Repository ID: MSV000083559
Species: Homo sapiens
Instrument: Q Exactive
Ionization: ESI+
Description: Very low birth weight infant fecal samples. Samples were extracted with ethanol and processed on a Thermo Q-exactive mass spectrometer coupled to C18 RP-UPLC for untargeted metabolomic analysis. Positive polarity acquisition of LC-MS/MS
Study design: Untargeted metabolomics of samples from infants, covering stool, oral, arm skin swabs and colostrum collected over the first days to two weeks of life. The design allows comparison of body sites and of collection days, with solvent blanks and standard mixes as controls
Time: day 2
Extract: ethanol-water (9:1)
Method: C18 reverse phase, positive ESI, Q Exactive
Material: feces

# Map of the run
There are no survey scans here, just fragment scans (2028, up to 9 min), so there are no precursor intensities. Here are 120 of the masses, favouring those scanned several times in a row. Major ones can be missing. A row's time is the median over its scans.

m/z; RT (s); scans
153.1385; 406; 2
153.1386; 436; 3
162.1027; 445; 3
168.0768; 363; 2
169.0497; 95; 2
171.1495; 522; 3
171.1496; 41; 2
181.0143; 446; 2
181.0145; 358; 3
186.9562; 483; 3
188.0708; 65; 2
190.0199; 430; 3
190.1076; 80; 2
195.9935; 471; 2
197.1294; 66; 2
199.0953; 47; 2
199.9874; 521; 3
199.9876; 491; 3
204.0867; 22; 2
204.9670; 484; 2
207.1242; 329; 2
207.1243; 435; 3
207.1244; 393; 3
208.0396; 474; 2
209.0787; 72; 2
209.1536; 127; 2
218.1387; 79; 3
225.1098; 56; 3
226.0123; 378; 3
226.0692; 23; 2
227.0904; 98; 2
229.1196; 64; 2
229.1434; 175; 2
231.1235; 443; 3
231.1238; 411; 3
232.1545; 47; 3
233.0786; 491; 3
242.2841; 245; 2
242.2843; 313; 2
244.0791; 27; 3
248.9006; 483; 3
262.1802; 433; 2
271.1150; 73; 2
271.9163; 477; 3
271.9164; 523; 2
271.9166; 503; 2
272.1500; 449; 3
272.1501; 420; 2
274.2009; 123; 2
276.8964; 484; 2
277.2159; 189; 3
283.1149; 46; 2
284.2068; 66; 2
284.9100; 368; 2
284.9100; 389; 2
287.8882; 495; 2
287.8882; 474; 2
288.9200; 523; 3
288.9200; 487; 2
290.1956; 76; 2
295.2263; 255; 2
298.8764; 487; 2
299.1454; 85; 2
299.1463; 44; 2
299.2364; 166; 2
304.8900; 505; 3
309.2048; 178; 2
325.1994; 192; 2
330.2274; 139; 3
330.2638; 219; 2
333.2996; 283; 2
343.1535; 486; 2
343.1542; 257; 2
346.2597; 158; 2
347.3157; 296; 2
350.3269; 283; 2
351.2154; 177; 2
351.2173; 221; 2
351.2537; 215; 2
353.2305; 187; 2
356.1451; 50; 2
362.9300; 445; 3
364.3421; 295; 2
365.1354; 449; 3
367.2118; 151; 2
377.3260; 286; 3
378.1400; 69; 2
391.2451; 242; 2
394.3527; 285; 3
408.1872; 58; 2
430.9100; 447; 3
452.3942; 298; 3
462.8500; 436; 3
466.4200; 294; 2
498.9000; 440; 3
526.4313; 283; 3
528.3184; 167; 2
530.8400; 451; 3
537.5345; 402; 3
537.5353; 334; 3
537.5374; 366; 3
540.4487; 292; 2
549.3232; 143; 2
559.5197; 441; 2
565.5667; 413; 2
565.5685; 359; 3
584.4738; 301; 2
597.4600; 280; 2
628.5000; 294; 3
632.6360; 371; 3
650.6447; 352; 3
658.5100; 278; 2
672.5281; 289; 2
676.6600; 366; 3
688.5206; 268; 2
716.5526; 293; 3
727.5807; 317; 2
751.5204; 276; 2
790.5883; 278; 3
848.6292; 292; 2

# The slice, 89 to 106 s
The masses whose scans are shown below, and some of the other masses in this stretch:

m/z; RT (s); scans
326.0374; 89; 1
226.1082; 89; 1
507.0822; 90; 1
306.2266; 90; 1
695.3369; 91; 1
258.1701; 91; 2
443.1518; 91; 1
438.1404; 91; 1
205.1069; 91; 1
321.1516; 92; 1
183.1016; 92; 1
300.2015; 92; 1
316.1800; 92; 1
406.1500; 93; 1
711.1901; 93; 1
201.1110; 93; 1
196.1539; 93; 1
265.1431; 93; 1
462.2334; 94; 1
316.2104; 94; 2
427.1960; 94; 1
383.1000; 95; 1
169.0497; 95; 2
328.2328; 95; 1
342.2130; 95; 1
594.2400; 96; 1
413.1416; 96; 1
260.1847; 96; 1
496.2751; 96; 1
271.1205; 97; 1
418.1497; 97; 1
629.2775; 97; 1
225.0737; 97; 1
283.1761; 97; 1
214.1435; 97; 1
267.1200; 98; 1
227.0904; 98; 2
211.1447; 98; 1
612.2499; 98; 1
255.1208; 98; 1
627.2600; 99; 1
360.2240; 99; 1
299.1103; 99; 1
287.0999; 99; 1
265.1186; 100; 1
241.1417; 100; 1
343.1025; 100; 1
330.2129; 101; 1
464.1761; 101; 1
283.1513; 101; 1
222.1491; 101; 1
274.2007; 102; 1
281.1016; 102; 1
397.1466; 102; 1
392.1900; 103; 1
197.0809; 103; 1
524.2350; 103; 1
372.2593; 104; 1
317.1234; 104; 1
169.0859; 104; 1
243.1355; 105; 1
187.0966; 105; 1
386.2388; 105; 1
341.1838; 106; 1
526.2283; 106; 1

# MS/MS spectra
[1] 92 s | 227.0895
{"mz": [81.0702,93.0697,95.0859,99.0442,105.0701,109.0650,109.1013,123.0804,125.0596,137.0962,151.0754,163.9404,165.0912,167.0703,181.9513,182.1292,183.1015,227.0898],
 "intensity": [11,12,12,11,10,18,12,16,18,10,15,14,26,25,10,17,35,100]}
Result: Fragments with one fitting formula: 109.1013 C8H13+, 95.0859 C7H11+, 93.0697 C7H9+, 81.0702 C6H9+.

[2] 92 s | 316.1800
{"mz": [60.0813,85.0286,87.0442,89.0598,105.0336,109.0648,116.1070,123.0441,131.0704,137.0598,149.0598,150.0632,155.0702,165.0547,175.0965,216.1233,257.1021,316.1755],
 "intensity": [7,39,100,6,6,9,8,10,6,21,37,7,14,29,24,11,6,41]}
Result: Fragments with one fitting formula: 89.0598 C4H9O2+, 87.0442 C4H7O2+, 85.0286 C4H5O2+, 60.0813 C3H10N+. Often a marker: 85.0286 (the acylcarnitine marker); isomers are possible.

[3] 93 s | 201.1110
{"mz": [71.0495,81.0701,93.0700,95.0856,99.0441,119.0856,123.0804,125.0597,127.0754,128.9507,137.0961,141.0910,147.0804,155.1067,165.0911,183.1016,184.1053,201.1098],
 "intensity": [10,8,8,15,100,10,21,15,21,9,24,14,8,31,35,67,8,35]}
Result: Likely formula C10H16O4 ([M+H]+, ion C10H17O4+). A better scan would help confirm this. Confidence 0.74.
Chance of each structure for C10H16O4 [M+H]+: 0.26 6,9-dioxo-decanoic acid, CC(=O)CCC(=O)CCCCC(=O)O; 0.74 not listed
Annotated peaks: 183.1016 C10H15O3+; 165.0911 C10H13O2+; 155.1067 C9H15O2+; 147.0804 C10H11O+; 141.0910 C8H13O2+; 137.0961 C9H13O+; 127.0754 C7H11O2+; 125.0597 C7H9O2+; 123.0804 C8H11O+; 119.0856 C9H11+; 99.0441 C5H7O2+; 95.0856 C7H11+; 93.0700 C7H9+; 81.0701 C6H9+; 71.0495 C4H7O+

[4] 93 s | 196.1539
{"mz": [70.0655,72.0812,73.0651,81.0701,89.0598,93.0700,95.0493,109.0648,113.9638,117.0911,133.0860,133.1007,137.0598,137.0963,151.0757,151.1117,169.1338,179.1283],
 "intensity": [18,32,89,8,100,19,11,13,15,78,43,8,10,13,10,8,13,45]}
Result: The ion is C8H22NO4+. Confidence 1.00. Likely class: Organooxygen compounds.
Annotated peaks: 179.1283 C8H19O4+; 133.0860 C6H13O3+; 117.0911 C6H13O2+; 95.0493 C6H7O+; 93.0700 C7H9+; 89.0598 C4H9O2+; 81.0701 C6H9+; 73.0651 C4H9O+

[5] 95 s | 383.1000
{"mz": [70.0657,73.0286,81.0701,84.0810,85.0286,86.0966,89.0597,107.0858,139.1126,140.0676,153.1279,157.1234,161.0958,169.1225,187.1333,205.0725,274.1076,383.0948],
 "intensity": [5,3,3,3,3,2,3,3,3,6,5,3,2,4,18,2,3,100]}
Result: Fragments with one fitting formula: 157.1234 C9H17O2+, 139.1126 C9H15O+, 107.0858 C8H11+, 89.0597 C4H9O2+, 86.0966 C5H12N+, 85.0286 C4H5O2+, 84.0810 C5H10N+, 81.0701 C6H9+, 73.0286 C3H5O2+, 70.0657 C4H8N+. Often a marker: 89.0597 (polyethylene glycol unit), 70.0657 (proline immonium); isomers are possible.

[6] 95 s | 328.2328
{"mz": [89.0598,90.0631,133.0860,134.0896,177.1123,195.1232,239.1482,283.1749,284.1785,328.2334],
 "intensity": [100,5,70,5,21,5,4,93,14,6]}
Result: [M+NH4]+ of C14H30O7; best candidate, uncertain: CCOCCOCCOCCOCCOCCOCCO. Confidence 0.63.
Chance of each structure for C14H30O7 [M+NH4]+: 0.63 CCOCCOCCOCCOCCOCCOCCO; 0.37 not listed
Annotated peaks: 328.2334 C14H34NO7+ (precursor); 283.1749 C12H27O7+; 239.1482 C10H23O6+; 195.1232 C8H19O5+; 177.1123 C8H17O4+; 133.0860 C6H13O3+; 89.0598 C4H9O2+

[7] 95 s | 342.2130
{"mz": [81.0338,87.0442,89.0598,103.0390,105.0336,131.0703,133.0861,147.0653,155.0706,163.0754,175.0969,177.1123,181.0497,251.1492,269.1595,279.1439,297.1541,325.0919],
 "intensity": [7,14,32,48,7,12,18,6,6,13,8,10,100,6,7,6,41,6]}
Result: Ion formula probably C14H32NO8+. Confidence 0.67.
Annotated peaks: 297.1541 C12H25O8+; 279.1439 C12H23O7+; 269.1595 C11H25O7+; 251.1492 C11H23O6+; 181.0497 C9H9O4+; 177.1123 C8H17O4+; 175.0969 C8H15O4+; 163.0754 C10H11O2+; 155.0706 C8H11O3+; 147.0653 C6H11O4+; 133.0861 C6H13O3+; 131.0703 C6H11O3+; 105.0336 C7H5O+; 103.0390 C4H7O3+; 89.0598 C4H9O2+; 87.0442 C4H7O2+; 81.0338 C5H5O+

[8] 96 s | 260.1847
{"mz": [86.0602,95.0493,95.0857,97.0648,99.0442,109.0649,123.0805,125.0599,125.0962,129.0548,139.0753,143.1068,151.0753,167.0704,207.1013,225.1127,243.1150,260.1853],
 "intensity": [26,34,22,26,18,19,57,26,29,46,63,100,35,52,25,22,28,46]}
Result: The ion is C13H26NO4+. A better scan would help confirm this. Confidence 0.95.
Annotated peaks: 260.1853 C13H26NO4+ (precursor); 143.1068 C8H15O2+; 139.0753 C8H11O2+; 129.0548 C6H9O3+; 125.0962 C8H13O+; 125.0599 C7H9O2+; 123.0805 C8H11O+; 109.0649 C7H9O+; 99.0442 C5H7O2+; 97.0648 C6H9O+; 95.0857 C7H11+; 95.0493 C6H7O+

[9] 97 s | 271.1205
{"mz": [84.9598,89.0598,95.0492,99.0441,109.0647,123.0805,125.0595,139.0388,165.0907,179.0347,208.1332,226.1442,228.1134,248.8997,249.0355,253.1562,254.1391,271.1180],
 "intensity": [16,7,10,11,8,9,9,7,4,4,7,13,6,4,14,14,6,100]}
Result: Losses from the precursor: HNCO to 228.1134. Fragments with one fitting formula: 89.0598 C4H9O2+. Often a marker: 89.0598 (polyethylene glycol unit); isomers are possible.

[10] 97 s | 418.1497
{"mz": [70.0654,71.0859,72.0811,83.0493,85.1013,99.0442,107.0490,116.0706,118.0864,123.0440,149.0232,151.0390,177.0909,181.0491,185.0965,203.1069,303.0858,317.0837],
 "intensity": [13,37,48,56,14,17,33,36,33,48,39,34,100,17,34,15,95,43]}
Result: Ion formula probably C21H24NO8+. Confidence 0.53.
Annotated peaks: 303.0858 C16H15O6+; 203.1069 C13H15O2+; 185.0965 C13H13O+; 181.0491 C9H9O4+; 177.0909 C11H13O2+; 151.0390 C8H7O3+; 149.0232 C8H5O3+; 123.0440 C7H7O2+; 118.0864 C5H12NO2+; 116.0706 C5H10NO2+; 107.0490 C7H7O+; 99.0442 C5H7O2+; 85.1013 C6H13+; 83.0493 C5H7O+; 72.0811 C4H10N+; 71.0859 C5H11+; 70.0654 C4H8N+

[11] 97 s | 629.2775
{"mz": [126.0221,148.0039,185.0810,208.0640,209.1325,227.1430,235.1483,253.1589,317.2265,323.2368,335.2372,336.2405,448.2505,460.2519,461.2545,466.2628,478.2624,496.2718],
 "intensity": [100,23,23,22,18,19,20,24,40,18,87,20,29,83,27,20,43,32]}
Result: Ion formula probably C26H49N2O11S2+. Confidence 0.51.
Annotated peaks: 448.2505 C25H38NO4S+; 227.1430 C16H19O+; 208.0640 C7H14NO4S+; 185.0810 C9H13O4+; 126.0221 C2H8NO3S+

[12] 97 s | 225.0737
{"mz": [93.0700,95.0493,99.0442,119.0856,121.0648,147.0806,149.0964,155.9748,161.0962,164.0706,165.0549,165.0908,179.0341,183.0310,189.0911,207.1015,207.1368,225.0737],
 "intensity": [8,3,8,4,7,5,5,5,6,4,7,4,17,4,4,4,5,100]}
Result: Ion formula probably C9H14NaO5+. A better scan would help confirm this.

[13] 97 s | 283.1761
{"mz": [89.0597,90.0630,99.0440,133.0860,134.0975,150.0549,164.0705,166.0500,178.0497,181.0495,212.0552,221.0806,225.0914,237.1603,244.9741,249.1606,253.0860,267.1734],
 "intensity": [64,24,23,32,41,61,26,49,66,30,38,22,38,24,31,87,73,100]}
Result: Fragments with one fitting formula: 134.0975 C9H12N+, 89.0597 C4H9O2+. Often a marker: 89.0597 (polyethylene glycol unit); isomers are possible.

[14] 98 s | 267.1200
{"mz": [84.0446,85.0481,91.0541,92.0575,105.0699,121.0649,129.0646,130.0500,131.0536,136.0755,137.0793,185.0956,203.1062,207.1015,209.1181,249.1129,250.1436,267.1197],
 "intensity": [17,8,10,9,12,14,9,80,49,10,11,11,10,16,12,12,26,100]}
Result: Ion formula probably C12H20NaO5+. A better scan would help confirm this.

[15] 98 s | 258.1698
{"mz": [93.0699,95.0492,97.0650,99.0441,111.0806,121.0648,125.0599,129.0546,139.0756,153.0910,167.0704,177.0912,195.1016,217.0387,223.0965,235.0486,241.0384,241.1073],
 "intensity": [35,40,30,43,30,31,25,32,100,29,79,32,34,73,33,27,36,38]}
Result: Likely formula C13H20O4 ([M+NH4]+, ion C13H24NO4+). Confidence 0.84.
Annotated peaks: 195.1016 C11H15O3+; 177.0912 C11H13O2+; 153.0910 C9H13O2+; 139.0756 C8H11O2+; 129.0546 C6H9O3+; 125.0599 C7H9O2+; 121.0648 C8H9O+; 111.0806 C7H11O+; 99.0441 C5H7O2+; 97.0650 C6H9O+; 95.0492 C6H7O+; 93.0699 C7H9+

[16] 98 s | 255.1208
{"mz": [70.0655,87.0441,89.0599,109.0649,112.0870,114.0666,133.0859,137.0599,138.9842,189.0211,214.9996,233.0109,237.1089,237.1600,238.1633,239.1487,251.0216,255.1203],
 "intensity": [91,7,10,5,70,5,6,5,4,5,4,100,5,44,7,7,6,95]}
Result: Fragments with one fitting formula: 89.0599 C4H9O2+, 87.0441 C4H7O2+, 70.0655 C4H8N+. Often a marker: 70.0655 (proline immonium); isomers are possible.

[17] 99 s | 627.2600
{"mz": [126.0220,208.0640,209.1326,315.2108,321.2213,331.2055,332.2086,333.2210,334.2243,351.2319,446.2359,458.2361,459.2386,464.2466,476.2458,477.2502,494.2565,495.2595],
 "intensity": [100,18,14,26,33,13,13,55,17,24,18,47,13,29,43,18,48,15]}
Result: Likely formula C26H43NO11S2 ([M+NH4]+, ion C26H47N2O11S2+). Confidence 0.81.
Annotated peaks: 494.2565 C22H40NO11+; 208.0640 C7H14NO4S+; 126.0220 C2H8NO3S+

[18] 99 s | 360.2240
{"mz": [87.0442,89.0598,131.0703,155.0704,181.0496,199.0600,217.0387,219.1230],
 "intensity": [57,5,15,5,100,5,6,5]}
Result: Ion formula probably C14H34NO9+. Confidence 0.58.
Annotated peaks: 181.0496 C9H9O4+; 155.0704 C8H11O3+; 131.0703 C6H11O3+; 89.0598 C4H9O2+; 87.0442 C4H7O2+

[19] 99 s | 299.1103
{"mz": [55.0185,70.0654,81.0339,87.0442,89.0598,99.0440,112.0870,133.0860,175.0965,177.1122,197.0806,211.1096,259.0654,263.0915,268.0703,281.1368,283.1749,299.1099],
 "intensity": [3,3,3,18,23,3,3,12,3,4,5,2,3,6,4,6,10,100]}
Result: Fragments with one fitting formula: 89.0598 C4H9O2+, 87.0442 C4H7O2+, 70.0654 C4H8N+, 55.0185 C3H3O+. Often a marker: 89.0598 (polyethylene glycol unit); isomers are possible.

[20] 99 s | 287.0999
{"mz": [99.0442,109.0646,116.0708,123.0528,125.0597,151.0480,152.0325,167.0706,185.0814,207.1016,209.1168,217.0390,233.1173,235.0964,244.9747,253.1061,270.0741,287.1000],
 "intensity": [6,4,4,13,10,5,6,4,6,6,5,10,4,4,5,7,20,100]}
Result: Ion formula probably C13H16N2NaO4+. Confidence 0.84.
Chance of each structure for C13H16N2O4 [M+Na]+: 0.26 Phenylacetylglutamine, NC(=O)CCC(NC(=O)Cc1ccccc1)C(=O)O; 0.74 not listed
Annotated peaks: 287.1000 C13H16N2NaO4+ (precursor); 270.0741 C13H13NNaO4+; 235.0964 C13H15O4+; 207.1016 C12H15O3+; 185.0814 C9H13O4+; 167.0706 C9H11O3+; 152.0325 C5H7NNaO3+; 151.0480 C5H8N2NaO2+; 125.0597 C7H9O2+; 123.0528 C4H8N2NaO+; 116.0708 C5H10NO2+; 109.0646 C7H9O+; 99.0442 C5H7O2+

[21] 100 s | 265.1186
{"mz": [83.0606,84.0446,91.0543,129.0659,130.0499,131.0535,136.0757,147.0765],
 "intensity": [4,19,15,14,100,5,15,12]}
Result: [M+H]+, C13H16N2O4, NC(=O)CCC(NC(=O)Cc1ccccc1)C(=O)O, Phenylacetylglutamine [level 2]. (Organic acids and derivatives / Carboxylic acids and derivatives).
Annotated peaks: 147.0765 C5H11N2O3+ (piece *NC(CCC(N)=O)C(=O)O); 136.0757 C8H10NO+ (piece *NC(=O)Cc1ccccc1); 130.0499 C5H8NO3+ (piece *C(CCC(N)=O)C(=O)O); 129.0659 C5H9N2O2+; 91.0543 C7H7+ benzyl/tropylium; 84.0446 C4H6NO+; 83.0606 C4H7N2+

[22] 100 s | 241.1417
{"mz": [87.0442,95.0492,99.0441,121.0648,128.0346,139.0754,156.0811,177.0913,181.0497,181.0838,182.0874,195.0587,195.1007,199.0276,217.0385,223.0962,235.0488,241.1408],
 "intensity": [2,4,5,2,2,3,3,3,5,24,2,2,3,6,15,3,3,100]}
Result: Losses from the precursor: C2H6O to 195.1007. Fragments with one fitting formula: 87.0442 C4H7O2+.

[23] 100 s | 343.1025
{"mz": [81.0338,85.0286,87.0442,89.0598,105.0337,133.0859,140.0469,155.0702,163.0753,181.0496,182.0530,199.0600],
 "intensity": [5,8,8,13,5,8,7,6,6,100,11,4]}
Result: [M+H-H2O]+ of C15H20O10; a weak lead is COc1cc(C(=O)OCC2OC(O)C(O)C(O)C2O)cc(OC)c1O or something close to it. Confidence 0.51.
Chance of each structure for C15H20O10 [M+H-H2O]+: 0.38 COc1cc(C(=O)OCC2OC(O)C(O)C(O)C2O)cc(OC)c1O; 0.09 Benzoic acid + 1O, 2MeO, O-Hex, COc1cc(C(=O)OC2OC(CO)C(O)C(O)C2O)cc(OC)c1O; 0.53 not listed
Annotated peaks: 199.0600 C9H11O5+; 181.0496 C9H9O4+; 163.0753 C10H11O2+; 155.0702 C8H11O3+; 133.0859 C6H13O3+; 105.0337 C7H5O+; 89.0598 C4H9O2+; 87.0442 C4H7O2+; 85.0286 C4H5O2+; 81.0338 C5H5O+

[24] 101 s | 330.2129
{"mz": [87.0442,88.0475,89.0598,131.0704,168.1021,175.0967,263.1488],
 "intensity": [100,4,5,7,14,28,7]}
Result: Ion formula probably C13H32NO8+. Another ion of the same compound would help confirm this. Confidence 0.83.
Annotated peaks: 263.1488 C12H23O6+; 175.0967 C8H15O4+; 168.1021 C9H14NO2+; 131.0704 C6H11O3+; 89.0598 C4H9O2+; 87.0442 C4H7O2+

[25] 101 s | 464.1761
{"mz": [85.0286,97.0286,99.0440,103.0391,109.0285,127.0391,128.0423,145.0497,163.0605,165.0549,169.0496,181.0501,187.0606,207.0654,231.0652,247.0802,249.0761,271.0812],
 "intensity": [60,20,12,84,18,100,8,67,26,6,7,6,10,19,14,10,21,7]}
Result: [M+NH4]+ of C19H26O12; a weak lead is COc1cc(OC2OC(COC(=O)CC(C)(O)CC(=O)O)C(O)C(O)C2O)ccc1O or something close to it. Confidence 0.51.
Chance of each structure for C19H26O12 [M+NH4]+: 0.28 COc1cc(OC2OC(COC(=O)CC(C)(O)CC(=O)O)C(O)C(O)C2O)ccc1O; 0.72 not listed
Annotated peaks: 271.0812 C12H15O7+; 249.0761 C13H13O5+; 247.0802 C10H15O7+; 231.0652 C13H11O4+; 207.0654 C11H11O4+; 187.0606 C8H11O5+; 181.0501 C9H9O4+; 169.0496 C8H9O4+; 165.0549 C9H9O3+; 163.0605 C6H11O5+; 145.0497 C6H9O4+; 127.0391 C6H7O3+; 109.0285 C6H5O2+; 103.0391 C4H7O3+; 99.0440 C5H7O2+; 97.0286 C5H5O2+; 85.0286 C4H5O2+

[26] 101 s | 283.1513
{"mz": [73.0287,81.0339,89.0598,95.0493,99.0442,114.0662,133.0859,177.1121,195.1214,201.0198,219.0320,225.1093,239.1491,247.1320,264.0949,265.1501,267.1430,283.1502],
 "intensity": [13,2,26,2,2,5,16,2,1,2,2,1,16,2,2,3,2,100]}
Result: Likely formula C13H24O5 ([M+Na]+, ion C13H24NaO5+). A better scan would help confirm this. Confidence 0.82.
Annotated peaks: 283.1502 C13H24NaO5+ (precursor); 225.1093 C10H18NaO4+; 195.1214 C8H19O5+; 177.1121 C8H17O4+; 133.0859 C6H13O3+; 99.0442 C5H7O2+; 95.0493 C6H7O+; 89.0598 C4H9O2+; 81.0339 C5H5O+; 73.0287 C3H5O2+

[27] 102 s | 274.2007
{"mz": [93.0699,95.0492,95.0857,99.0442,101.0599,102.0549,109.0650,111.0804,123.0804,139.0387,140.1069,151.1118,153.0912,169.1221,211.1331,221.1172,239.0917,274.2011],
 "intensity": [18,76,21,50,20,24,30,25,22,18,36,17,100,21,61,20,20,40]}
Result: The ion is C14H28NO4+. A better scan would help confirm this. Confidence 0.90.
Annotated peaks: 274.2011 C14H28NO4+ (precursor); 211.1331 C12H19O3+; 169.1221 C10H17O2+; 139.0387 C7H7O3+; 123.0804 C8H11O+; 111.0804 C7H11O+; 109.0650 C7H9O+; 101.0599 C5H9O2+; 99.0442 C5H7O2+; 95.0857 C7H11+; 95.0492 C6H7O+; 93.0699 C7H9+

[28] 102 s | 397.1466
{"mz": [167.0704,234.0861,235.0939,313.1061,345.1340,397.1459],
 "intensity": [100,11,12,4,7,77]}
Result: [M+Na]+ of C17H26O9; a weak lead is Dihydrosyringin, COc1cc(CCCO)cc(OC)c1OC1OC(CO)C(O)C(O)C1O or something close to it. Confidence 0.51.
Chance of each structure for C17H26O9 [M+Na]+: 0.41 Dihydrosyringin, COc1cc(CCCO)cc(OC)c1OC1OC(CO)C(O)C(O)C1O; 0.59 not listed
Annotated peaks: 397.1459 C17H26NaO9+ (precursor); 235.0939 C11H16NaO4+; 234.0861 C11H15NaO4+•; 167.0704 C9H11O3+

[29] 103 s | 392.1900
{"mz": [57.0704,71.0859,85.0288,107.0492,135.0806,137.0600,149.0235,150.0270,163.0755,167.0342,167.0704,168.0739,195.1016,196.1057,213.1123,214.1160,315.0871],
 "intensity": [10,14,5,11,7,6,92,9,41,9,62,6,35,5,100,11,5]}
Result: Elutes with scan 28, and the two masses fit one molecule, C17H26O9, as [M+Na]+ there and [M+NH4]+ here. [M+NH4]+ of C17H26O9; a weak lead is Dihydrosyringin, COc1cc(CCCO)cc(OC)c1OC1OC(CO)C(O)C(O)C1O or something close to it. Confidence 0.62. Likely class: Organooxygen compounds.
Annotated peaks: 213.1123 C11H17O4+; 195.1016 C11H15O3+; 167.0704 C9H11O3+; 167.0342 C8H7O4+; 163.0755 C10H11O2+; 149.0235 C8H5O3+; 137.0600 C8H9O2+; 135.0806 C9H11O+; 107.0492 C7H7O+; 85.0288 C4H5O2+; 71.0859 C5H11+; 57.0704 C4H9+

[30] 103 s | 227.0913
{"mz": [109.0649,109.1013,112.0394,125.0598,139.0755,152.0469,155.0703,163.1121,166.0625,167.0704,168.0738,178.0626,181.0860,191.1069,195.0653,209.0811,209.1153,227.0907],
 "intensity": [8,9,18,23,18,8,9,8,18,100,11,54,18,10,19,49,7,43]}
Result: The ion is C11H15O5+. Confidence 1.00.
Annotated peaks: 227.0907 C11H15O5+ (precursor); 209.0811 C11H13O4+; 195.0653 C10H11O4+; 181.0860 C10H13O3+; 178.0626 C10H10O3+•; 167.0704 C9H11O3+; 166.0625 C9H10O3+•; 155.0703 C8H11O3+; 139.0755 C8H11O2+; 125.0598 C7H9O2+; 109.1013 C8H13+; 109.0649 C7H9O+

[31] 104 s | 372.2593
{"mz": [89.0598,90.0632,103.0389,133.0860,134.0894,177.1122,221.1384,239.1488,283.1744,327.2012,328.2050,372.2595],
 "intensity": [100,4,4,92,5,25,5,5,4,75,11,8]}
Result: Likely formula C16H34O8 ([M+NH4]+, ion C16H38NO8+). Confidence 0.87. Likely class: Organooxygen compounds.
Annotated peaks: 372.2595 C16H38NO8+ (precursor); 327.2012 C14H31O8+; 283.1744 C12H27O7+; 239.1488 C10H23O6+; 177.1122 C8H17O4+; 133.0860 C6H13O3+; 103.0389 C4H7O3+; 89.0598 C4H9O2+

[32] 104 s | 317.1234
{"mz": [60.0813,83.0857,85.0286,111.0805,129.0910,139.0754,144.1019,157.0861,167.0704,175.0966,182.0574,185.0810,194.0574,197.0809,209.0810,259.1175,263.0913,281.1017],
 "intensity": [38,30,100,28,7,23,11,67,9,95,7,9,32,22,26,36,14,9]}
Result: Likely formula C14H20O8 ([M+H]+, ion C14H21O8+). Confidence 0.88.
Annotated peaks: 281.1017 C14H17O6+; 263.0913 C14H15O5+; 259.1175 C12H19O6+; 209.0810 C11H13O4+; 197.0809 C10H13O4+; 194.0574 C10H10O4+•; 185.0810 C9H13O4+; 175.0966 C8H15O4+; 167.0704 C9H11O3+; 157.0861 C8H13O3+; 139.0754 C8H11O2+; 129.0910 C7H13O2+; 111.0805 C7H11O+; 85.0286 C4H5O2+; 83.0857 C6H11+

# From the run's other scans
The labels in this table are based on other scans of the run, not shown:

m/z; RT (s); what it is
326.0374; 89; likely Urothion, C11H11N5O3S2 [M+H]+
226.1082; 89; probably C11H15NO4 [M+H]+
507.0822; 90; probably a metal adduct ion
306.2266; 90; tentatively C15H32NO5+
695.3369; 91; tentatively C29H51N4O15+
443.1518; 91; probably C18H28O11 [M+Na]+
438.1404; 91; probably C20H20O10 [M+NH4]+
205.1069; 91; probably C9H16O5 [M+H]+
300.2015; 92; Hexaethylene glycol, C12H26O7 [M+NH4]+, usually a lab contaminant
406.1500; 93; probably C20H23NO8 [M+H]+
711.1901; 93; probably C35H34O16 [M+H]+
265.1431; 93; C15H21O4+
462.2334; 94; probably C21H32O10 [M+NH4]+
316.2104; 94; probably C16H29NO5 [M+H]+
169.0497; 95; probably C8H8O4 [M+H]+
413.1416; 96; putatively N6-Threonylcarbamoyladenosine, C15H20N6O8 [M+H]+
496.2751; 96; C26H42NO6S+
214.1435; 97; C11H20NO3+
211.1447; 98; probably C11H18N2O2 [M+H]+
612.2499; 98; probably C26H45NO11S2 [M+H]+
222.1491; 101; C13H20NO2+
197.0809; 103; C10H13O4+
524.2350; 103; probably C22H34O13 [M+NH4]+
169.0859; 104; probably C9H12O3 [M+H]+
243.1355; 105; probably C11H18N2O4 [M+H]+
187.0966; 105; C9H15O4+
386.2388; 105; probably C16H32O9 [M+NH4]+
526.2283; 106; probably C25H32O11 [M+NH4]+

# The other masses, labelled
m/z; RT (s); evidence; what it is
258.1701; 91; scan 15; probably C13H20O4 [M+NH4]+
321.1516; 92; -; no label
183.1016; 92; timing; probably [M+H-H2O]+ of the molecule that gives 201.1110 (C10H16O4)
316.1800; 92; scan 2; no label
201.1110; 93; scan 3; probably C10H16O4 [M+H]+
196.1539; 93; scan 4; C8H22NO4+
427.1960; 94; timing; probably [M+H-H2O]+ of the molecule that gives 462.2334 (C21H32O10)
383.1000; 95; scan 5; no label
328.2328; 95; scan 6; tentatively CCOCCOCCOCCOCCOCCOCCO, C14H30O7 [M+NH4]+, usually a lab contaminant
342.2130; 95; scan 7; tentatively C14H32NO8+
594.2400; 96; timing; probably [M+H-H2O]+ of the molecule that gives 612.2499 (C26H45NO11S2)
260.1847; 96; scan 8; probably C13H26NO4+
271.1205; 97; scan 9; no label
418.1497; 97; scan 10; tentatively C21H24NO8+
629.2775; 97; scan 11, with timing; probably [M+NH4]+ of the molecule that gives 612.2499 (C26H45NO11S2)
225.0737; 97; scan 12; tentatively C9H14NaO5+
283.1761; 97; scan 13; no label
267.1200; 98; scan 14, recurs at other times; tentatively C12H20NaO5+ (perhaps background, or a peak's tail)
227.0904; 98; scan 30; C11H15O5+
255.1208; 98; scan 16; no label
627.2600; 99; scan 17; probably C26H43NO11S2 [M+NH4]+
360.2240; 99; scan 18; tentatively C14H34NO9+
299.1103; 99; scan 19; no label
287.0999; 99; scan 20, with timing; probably [M+Na]+ of the molecule that gives 265.1186 (putatively Phenylacetylglutamine)
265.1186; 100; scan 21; putatively Phenylacetylglutamine, C13H16N2O4 [M+H]+
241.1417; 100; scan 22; no label
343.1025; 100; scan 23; tentatively COc1cc(C(=O)OCC2OC(O)C(O)C(O)C2O)cc(OC)c1O or an isomer, C15H20O10 [M+H-H2O]+
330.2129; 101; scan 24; tentatively C13H32NO8+
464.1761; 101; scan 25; tentatively COc1cc(OC2OC(COC(=O)CC(C)(O)CC(=O)O)C(O)C(O)C2O)ccc1O or an isomer, C19H26O12 [M+NH4]+
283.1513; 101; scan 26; probably C13H24O5 [M+Na]+
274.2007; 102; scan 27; probably C14H28NO4+
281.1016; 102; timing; probably [M+H-2H2O]+ of the molecule that gives 317.1234 (C14H20O8)
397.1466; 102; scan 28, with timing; probably [M+Na]+ of the molecule that gives 392.1900 (tentatively Dihydrosyringin or an isomer)
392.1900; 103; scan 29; tentatively Dihydrosyringin or an isomer, C17H26O9 [M+NH4]+
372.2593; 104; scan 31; probably C16H34O8 [M+NH4]+, in a PEG-type series, so probably a contaminant
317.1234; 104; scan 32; probably C14H20O8 [M+H]+
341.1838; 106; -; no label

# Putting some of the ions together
- At 93 s, 2 masses probably come from one molecule, C10H16O4: 201.1110 [M+H]+ and 183.1016 [M+H-H2O]+.
- At 94 s, 2 masses probably come from one molecule, C21H32O10: 462.2334 [M+NH4]+ and 427.1960 [M+H-H2O]+.
- At 98 s, 3 masses probably come from one molecule, C26H45NO11S2: 612.2499 [M+H]+, 629.2775 [M+NH4]+ and 594.2400 [M+H-H2O]+.
- At 100 s, 2 masses probably come from one molecule, putatively Phenylacetylglutamine (C13H16N2O4): 265.1186 [M+H]+ and 287.0999 [M+Na]+.
- At 103 s, 2 masses probably come from one molecule, tentatively Dihydrosyringin or an isomer (C17H26O9): 392.1900 [M+NH4]+ and 397.1466 [M+Na]+.
- At 104 s, 2 masses probably come from one molecule, C14H20O8: 317.1234 [M+H]+ and 281.1016 [M+H-2H2O]+.